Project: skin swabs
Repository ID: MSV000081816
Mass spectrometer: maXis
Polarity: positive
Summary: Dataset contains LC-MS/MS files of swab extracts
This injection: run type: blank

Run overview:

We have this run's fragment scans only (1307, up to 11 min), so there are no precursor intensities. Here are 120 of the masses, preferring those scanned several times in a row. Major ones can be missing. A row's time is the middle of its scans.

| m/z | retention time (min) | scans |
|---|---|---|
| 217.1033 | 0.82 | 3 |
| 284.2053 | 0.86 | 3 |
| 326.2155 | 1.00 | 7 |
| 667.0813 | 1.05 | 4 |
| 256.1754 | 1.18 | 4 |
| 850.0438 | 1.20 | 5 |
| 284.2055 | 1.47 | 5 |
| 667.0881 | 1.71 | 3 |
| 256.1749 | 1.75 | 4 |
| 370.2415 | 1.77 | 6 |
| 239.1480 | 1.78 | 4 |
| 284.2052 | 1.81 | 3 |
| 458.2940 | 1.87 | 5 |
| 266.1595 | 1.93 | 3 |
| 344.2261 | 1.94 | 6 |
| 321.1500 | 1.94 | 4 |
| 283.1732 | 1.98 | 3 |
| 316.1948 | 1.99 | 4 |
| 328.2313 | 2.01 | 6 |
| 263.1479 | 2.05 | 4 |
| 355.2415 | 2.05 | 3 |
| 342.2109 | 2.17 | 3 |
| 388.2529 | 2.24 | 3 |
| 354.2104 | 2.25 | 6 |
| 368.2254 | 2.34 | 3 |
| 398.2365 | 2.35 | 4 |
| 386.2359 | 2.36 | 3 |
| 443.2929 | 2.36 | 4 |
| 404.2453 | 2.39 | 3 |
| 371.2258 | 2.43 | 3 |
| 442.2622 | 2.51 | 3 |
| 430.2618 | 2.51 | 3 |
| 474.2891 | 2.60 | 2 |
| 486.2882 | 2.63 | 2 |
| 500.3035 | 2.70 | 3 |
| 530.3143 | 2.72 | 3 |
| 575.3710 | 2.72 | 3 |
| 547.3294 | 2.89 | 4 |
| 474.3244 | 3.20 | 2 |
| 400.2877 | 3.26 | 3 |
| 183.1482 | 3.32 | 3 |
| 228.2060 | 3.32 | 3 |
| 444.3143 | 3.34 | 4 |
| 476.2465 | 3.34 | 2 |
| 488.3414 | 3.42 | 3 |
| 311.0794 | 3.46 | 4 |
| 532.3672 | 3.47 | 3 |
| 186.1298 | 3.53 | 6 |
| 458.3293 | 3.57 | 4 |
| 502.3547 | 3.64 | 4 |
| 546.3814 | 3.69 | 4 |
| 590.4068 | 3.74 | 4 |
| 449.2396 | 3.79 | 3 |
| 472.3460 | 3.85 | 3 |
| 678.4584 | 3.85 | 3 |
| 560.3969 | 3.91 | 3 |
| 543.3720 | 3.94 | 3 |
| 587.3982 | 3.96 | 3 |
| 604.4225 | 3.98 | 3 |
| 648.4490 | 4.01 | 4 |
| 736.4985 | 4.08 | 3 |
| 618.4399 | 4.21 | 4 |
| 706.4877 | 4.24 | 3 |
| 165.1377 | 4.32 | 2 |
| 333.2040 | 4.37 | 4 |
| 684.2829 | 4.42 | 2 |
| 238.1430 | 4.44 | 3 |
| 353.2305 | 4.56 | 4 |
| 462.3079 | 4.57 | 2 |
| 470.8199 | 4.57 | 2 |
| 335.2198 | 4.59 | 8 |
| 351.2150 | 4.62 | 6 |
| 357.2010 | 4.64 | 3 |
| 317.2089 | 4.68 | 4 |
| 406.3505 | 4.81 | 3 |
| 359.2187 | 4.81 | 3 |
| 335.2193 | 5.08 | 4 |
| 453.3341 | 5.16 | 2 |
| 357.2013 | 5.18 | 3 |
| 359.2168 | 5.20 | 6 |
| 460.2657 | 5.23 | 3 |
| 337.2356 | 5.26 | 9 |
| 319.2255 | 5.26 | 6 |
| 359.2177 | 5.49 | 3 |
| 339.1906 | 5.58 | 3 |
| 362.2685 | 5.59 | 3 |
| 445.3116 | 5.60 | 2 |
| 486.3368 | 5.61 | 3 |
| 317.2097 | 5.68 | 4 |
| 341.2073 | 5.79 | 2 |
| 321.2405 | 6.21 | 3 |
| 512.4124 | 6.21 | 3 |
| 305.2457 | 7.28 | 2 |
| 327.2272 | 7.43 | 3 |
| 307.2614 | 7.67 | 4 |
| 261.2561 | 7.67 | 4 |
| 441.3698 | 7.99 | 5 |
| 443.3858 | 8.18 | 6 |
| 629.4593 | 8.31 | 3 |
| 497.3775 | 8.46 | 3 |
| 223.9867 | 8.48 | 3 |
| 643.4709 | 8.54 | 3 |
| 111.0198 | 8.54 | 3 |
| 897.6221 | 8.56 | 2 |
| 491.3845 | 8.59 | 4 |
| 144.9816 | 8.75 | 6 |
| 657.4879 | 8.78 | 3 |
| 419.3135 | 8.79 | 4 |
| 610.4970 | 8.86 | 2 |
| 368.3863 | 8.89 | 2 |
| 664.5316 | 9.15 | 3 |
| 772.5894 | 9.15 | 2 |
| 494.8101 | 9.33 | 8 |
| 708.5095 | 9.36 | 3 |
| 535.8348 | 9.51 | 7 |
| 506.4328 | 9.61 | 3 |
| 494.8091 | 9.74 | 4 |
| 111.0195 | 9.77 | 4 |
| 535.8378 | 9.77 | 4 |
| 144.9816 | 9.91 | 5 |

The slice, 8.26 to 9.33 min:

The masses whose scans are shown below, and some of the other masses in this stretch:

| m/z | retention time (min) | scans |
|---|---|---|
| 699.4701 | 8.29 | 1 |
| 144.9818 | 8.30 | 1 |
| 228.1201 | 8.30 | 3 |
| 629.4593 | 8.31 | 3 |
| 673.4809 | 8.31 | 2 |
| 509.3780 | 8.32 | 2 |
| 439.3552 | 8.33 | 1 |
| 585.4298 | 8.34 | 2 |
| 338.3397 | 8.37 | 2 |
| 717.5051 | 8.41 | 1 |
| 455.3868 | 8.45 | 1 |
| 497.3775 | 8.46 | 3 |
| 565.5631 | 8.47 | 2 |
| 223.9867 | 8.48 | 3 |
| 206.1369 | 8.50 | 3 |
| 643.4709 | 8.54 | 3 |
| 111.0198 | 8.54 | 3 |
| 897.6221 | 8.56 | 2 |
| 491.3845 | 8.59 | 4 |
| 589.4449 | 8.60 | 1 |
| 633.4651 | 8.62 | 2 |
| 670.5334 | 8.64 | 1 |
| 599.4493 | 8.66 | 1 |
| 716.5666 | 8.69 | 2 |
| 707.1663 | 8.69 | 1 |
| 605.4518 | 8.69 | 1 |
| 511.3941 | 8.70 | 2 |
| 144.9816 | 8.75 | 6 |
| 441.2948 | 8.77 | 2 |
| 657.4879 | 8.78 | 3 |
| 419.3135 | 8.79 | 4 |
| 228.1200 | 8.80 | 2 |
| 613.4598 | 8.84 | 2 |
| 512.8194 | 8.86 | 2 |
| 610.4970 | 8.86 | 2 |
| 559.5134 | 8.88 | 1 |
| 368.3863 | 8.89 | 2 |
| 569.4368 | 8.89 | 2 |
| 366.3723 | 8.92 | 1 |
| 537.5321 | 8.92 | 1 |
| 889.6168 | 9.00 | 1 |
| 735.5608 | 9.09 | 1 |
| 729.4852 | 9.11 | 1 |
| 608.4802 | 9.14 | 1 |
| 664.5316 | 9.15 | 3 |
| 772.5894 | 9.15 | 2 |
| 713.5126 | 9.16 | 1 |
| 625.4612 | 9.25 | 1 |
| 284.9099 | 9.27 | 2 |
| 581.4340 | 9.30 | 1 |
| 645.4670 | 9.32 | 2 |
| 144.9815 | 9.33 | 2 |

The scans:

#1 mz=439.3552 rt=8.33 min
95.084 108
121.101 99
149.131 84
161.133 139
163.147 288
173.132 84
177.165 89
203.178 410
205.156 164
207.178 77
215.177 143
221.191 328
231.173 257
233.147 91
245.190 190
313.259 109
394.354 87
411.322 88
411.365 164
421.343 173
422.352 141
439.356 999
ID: Best ion formula, uncertain: C30H47O2+. Confidence 0.86.
Assigned peaks: m/z 439.356 C30H47O2+ (precursor) | m/z 421.343 C30H45O+ loss of H2O | m/z 411.365 C29H47O+ loss of CO | m/z 411.322 C28H43O2+ loss of C2H4 | m/z 245.190 C17H25O+ loss of C13H22O | m/z 231.173 C16H23O+ | m/z 221.191 C15H25O+ | m/z 205.156 C14H21O+ | m/z 203.178 C15H23+ | m/z 177.165 C13H21+ | m/z 173.132 C13H17+ | m/z 163.147 C12H19+ | m/z 161.133 C12H17+ | m/z 149.131 C11H17+ | m/z 121.101 C9H13+ | m/z 95.084 C7H11+

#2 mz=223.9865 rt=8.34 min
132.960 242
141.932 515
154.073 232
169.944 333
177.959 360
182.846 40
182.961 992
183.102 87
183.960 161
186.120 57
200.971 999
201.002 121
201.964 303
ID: Likely inorganic or metal-containing ion. A better scan would help confirm this. Confidence 0.60.

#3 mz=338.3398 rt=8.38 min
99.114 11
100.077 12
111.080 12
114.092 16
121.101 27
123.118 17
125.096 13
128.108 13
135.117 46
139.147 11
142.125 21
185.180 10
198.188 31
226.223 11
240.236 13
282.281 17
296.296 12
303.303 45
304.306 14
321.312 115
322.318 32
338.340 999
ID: Probably FA 22:1 amide, C22H43NO, as [M+H]+. Confidence 0.75.
Assigned peaks: m/z 338.340 C22H44NO+ (precursor) | m/z 321.312 C22H41O+ loss of NH3 | m/z 303.303 C22H39+ loss of H2O + NH3 | m/z 296.296 C19H38NO+ loss of C3H6 | m/z 282.281 C18H36NO+ loss of C4H8 | m/z 139.147 C10H19+ loss of C12H25NO | m/z 135.117 C10H15+ | m/z 128.108 C7H14NO+ | m/z 125.096 C8H13O+ | m/z 123.118 C9H15+ | m/z 121.101 C9H13+ | m/z 114.092 C6H12NO+ | m/z 111.080 C7H11O+ | m/z 100.077 C5H10NO+

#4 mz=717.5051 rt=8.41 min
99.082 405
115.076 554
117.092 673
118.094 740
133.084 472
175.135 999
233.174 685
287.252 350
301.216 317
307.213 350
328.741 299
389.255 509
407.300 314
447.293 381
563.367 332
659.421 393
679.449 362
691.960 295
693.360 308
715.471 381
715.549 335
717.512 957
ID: Fragments with one fitting formula: 117.092 C6H13O2+, 99.082 C6H11O+. No confident formula. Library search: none.

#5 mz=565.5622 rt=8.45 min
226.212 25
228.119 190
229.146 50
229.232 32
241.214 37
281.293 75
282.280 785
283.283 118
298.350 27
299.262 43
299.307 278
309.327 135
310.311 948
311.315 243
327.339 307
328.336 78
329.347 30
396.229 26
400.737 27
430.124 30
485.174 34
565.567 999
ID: [M+H]+ of C36H72N2O2; probably N-[2-(hexadecanoylamino)ethyl]octadecanamide, CCCCCCCCCCCCCCCCCC(=O)NCCNC(=O)CCCCCCCCCCCCCCC or a near isomer. Confidence 0.71.
Assigned peaks: m/z 565.567 C36H73N2O2+ (precursor) | m/z 327.339 C20H43N2O+ | m/z 310.311 C20H40NO+ | m/z 309.327 C20H41N2+ | m/z 299.307 C18H39N2O+ | m/z 282.280 C18H36NO+ | m/z 281.293 C18H37N2+

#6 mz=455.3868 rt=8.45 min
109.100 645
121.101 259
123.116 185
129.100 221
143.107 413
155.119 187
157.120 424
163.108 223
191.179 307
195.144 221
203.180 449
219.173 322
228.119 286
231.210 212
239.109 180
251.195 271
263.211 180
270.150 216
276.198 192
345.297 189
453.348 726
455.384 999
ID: Best ion formula, uncertain: C31H51O2+. Some main peaks are unassigned, so the spectrum may be mixed.

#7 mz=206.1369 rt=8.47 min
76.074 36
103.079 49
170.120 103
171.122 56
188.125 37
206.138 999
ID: Best ion formula, uncertain: C9H20NO4+.

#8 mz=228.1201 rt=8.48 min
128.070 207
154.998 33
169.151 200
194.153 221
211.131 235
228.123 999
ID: Composition C9H19NNaO4+; not identified further. This ion alone may not settle the call.

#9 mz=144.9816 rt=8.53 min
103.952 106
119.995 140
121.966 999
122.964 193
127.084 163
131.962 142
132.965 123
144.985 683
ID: Likely inorganic or metal-containing ion. Confidence 0.80.

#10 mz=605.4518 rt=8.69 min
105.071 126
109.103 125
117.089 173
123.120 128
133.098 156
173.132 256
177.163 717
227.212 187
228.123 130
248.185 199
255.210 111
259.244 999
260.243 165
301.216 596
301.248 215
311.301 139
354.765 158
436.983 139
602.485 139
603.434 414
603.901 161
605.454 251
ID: Tentative formulas, best first: C35H61N2O6+ 0.12. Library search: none.

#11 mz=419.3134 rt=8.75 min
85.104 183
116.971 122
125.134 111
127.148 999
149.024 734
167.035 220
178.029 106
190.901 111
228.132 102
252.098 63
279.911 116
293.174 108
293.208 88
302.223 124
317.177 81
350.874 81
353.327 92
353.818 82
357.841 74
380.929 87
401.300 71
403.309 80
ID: C26H43O4+; most likely C26H42O4 as [M+H]+. No structure assigned. Confidence 0.72. Class: Benzene and substituted derivatives.
Assigned peaks: m/z 401.300 C26H41O3+ loss of H2O | m/z 293.208 C18H29O3+ loss of C8H14O | m/z 293.174 C17H25O4+ loss of C9H18 | m/z 167.035 C8H7O4+ | m/z 149.024 C8H5O3+ | m/z 127.148 C9H19+ | m/z 125.134 C9H17+
Chance of each structure for C26H42O4 [M+H]+: Diisononyl phthalate, CC(C)CCCCCCOC(=O)c1ccccc1C(=O)OCCCCCCC(C)C 0.20 | Bis(3,5,5-trimethylhexyl) phthalate, CC(CCOC(=O)c1ccccc1C(=O)OCCC(C)CC(C)(C)C)CC(C)(C)C 0.04 | Octyl decyl phthalate, CCCCCCCCCCOC(=O)c1ccccc1C(=O)OCCCCCCCC 0.04 | bis(4,5-dimethylheptyl) benzene-1,2-dicarboxylate, CCC(C)C(C)CCCOC(=O)c1ccccc1C(=O)OCCCC(C)C(C)CC 0.04 | bis(3,4,4-trimethylhexyl) benzene-1,2-dicarboxylate, CCC(C)(C)C(C)CCOC(=O)c1ccccc1C(=O)OCCC(C)C(C)(C)CC 0.03 | other 0.65

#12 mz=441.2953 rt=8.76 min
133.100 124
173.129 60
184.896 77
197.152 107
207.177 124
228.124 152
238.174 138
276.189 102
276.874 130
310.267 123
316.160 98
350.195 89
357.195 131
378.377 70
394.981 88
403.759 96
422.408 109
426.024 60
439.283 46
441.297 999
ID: Appears at about the same time as scan 11, and together they fit one molecule, C26H42O4, as [M+H]+ there and [M+Na]+ here. The ion is then C26H42NaO4+.

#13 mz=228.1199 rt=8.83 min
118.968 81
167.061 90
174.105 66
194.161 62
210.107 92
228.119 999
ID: Composition C9H19NNaO4+; not identified further. This ion alone may not settle the call.

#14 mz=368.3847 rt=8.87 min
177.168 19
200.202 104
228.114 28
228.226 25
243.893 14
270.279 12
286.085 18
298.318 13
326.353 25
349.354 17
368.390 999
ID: C24H50NO+; most likely C24H49NO as [M+H]+. No structure assigned. Confidence 0.74.
Assigned peaks: m/z 368.390 C24H50NO+ (precursor) | m/z 270.279 C17H36NO+ loss of C7H14 | m/z 200.202 C12H26NO+ loss of C12H24
Chance of each structure for C24H49NO [M+H]+: N-dodecyldodecanamide, CCCCCCCCCCCCNC(=O)CCCCCCCCCCC 0.50 | other 0.50

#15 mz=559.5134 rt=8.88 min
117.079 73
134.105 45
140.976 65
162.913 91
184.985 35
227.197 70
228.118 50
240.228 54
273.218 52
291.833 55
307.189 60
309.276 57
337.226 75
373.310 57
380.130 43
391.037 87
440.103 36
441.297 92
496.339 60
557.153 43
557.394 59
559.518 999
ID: Composition C34H68N2NaO2+; not identified further. This ion alone may not settle the call.

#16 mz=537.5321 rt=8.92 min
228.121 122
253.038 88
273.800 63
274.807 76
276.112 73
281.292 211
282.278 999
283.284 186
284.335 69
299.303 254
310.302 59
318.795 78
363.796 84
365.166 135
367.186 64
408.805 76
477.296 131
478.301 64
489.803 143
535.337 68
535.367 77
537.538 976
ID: Tentatively N-[2-(hexadecanoylamino)ethyl]hexadecanamide, CCCCCCCCCCCCCCCC(=O)NCCNC(=O)CCCCCCCCCCCCCCC or a related isomer (C34H68N2O2, [M+H]+). Confidence 0.60. Class: Fatty Acyls. A better scan would help confirm this.
Assigned peaks: m/z 537.538 C34H69N2O2+ (precursor) | m/z 299.303 C18H39N2O+ | m/z 282.278 C18H36NO+ | m/z 281.292 C18H37N2+

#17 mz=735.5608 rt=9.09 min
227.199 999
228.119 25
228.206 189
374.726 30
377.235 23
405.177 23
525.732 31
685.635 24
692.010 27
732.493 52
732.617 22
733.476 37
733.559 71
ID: Best ion formula, uncertain: C40H79O11+. This ion alone may not settle the call. Confidence 0.69.
Assigned peaks: m/z 227.199 C14H27O2+

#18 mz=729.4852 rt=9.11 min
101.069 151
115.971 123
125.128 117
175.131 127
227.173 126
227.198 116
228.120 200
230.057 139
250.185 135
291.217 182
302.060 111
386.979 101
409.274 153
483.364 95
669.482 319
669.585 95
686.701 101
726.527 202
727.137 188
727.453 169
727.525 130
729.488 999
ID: Best ion formula, uncertain: C38H74KO10+. This ion alone may not settle the call. Some main peaks are unassigned, so the spectrum may be mixed.

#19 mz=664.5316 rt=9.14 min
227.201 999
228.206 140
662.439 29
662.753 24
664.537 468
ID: C36H74NO9+; most likely C36H70O9 as [M+NH4]+. No structure assigned. Confidence 0.90.
Assigned peaks: m/z 664.537 C36H74NO9+ (precursor) | m/z 227.201 C14H27O2+

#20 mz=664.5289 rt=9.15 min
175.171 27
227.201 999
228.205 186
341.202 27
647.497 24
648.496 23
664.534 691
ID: C36H74NO9+; most likely C36H70O9 as [M+NH4]+. No structure assigned. A better scan would help confirm this. Confidence 0.86.
Assigned peaks: m/z 664.534 C36H74NO9+ (precursor) | m/z 227.201 C14H27O2+

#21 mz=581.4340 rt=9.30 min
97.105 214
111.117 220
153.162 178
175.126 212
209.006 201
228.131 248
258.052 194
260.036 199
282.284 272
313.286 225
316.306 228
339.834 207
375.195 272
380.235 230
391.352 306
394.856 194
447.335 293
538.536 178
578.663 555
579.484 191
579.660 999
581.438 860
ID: Fragments with one fitting formula: 153.162 C11H21+, 111.117 C8H15+. No confident formula. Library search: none.

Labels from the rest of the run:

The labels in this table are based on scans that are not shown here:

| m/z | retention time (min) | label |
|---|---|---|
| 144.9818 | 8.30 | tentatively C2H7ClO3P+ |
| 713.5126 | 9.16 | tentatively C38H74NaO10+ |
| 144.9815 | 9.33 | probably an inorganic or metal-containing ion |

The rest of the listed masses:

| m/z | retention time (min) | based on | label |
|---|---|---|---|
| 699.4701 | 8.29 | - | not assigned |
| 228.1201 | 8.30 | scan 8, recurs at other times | probably C9H19NNaO4+ (perhaps background, or a peak's tail) |
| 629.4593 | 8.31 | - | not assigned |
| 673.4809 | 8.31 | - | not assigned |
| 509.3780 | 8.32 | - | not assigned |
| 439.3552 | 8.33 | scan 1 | tentatively C30H47O2+ |
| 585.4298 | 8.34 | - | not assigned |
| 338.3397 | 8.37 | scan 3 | likely FA 22:1 amide, C22H43NO [M+H]+, usually a lab contaminant |
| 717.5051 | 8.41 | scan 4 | not assigned |
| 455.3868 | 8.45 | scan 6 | tentatively C31H51O2+ (the spectrum may be mixed) |
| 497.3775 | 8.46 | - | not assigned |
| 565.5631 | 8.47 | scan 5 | likely N-[2-(hexadecanoylamino)ethyl]octadecanamide or an isomer, C36H72N2O2 [M+H]+, usually a lab contaminant |
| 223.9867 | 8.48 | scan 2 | probably an inorganic or metal-containing ion |
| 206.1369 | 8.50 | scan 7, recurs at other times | tentatively C9H20NO4+ (perhaps background, or a peak's tail) |
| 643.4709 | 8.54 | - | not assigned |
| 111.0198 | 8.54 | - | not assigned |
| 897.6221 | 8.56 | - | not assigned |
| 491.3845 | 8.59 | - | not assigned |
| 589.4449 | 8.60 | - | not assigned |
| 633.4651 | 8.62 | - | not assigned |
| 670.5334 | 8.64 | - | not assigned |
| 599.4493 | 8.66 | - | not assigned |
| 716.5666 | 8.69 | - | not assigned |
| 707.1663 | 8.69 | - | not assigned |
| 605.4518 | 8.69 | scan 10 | not assigned |
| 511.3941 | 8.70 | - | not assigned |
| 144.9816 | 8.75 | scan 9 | probably an inorganic or metal-containing ion |
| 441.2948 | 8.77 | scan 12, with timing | probably [M+Na]+ of the molecule that gives 419.3135 (C26H42O4) |
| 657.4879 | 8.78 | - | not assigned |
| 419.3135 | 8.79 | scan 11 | probably C26H42O4 [M+H]+ |
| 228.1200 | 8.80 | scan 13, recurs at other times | probably C9H19NNaO4+ (perhaps background, or a peak's tail) |
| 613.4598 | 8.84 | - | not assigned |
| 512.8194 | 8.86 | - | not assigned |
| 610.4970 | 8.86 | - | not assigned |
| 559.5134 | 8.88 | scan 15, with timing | probably [M+Na]+ of the molecule that gives 537.5321 (tentatively N-[2-(hexadecanoylamino)ethyl]hexadecanamide or an isomer), usually a lab contaminant |
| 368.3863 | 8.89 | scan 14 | probably C24H49NO [M+H]+ |
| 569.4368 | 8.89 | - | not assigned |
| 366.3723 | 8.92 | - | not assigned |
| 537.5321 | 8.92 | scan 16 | tentatively N-[2-(hexadecanoylamino)ethyl]hexadecanamide or an isomer, C34H68N2O2 [M+H]+, usually a lab contaminant |
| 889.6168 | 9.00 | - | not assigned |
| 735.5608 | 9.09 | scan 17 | tentatively C40H79O11+ |
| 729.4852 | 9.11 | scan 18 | tentatively C38H74KO10+ (the spectrum may be mixed) |
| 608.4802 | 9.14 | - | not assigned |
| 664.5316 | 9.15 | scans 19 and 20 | probably C36H70O9 [M+NH4]+ |
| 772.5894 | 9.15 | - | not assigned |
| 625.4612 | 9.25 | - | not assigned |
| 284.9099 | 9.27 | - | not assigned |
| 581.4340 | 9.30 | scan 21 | not assigned |
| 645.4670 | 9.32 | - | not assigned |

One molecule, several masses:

- At 8.79 min, 2 masses probably come from one molecule, C26H42O4: 419.3135 [M+H]+ and 441.2948 [M+Na]+.
- At 8.92 min, 2 masses probably come from one molecule, tentatively N-[2-(hexadecanoylamino)ethyl]hexadecanamide or an isomer (C34H68N2O2), usually a lab contaminant: 537.5321 [M+H]+ and 559.5134 [M+Na]+.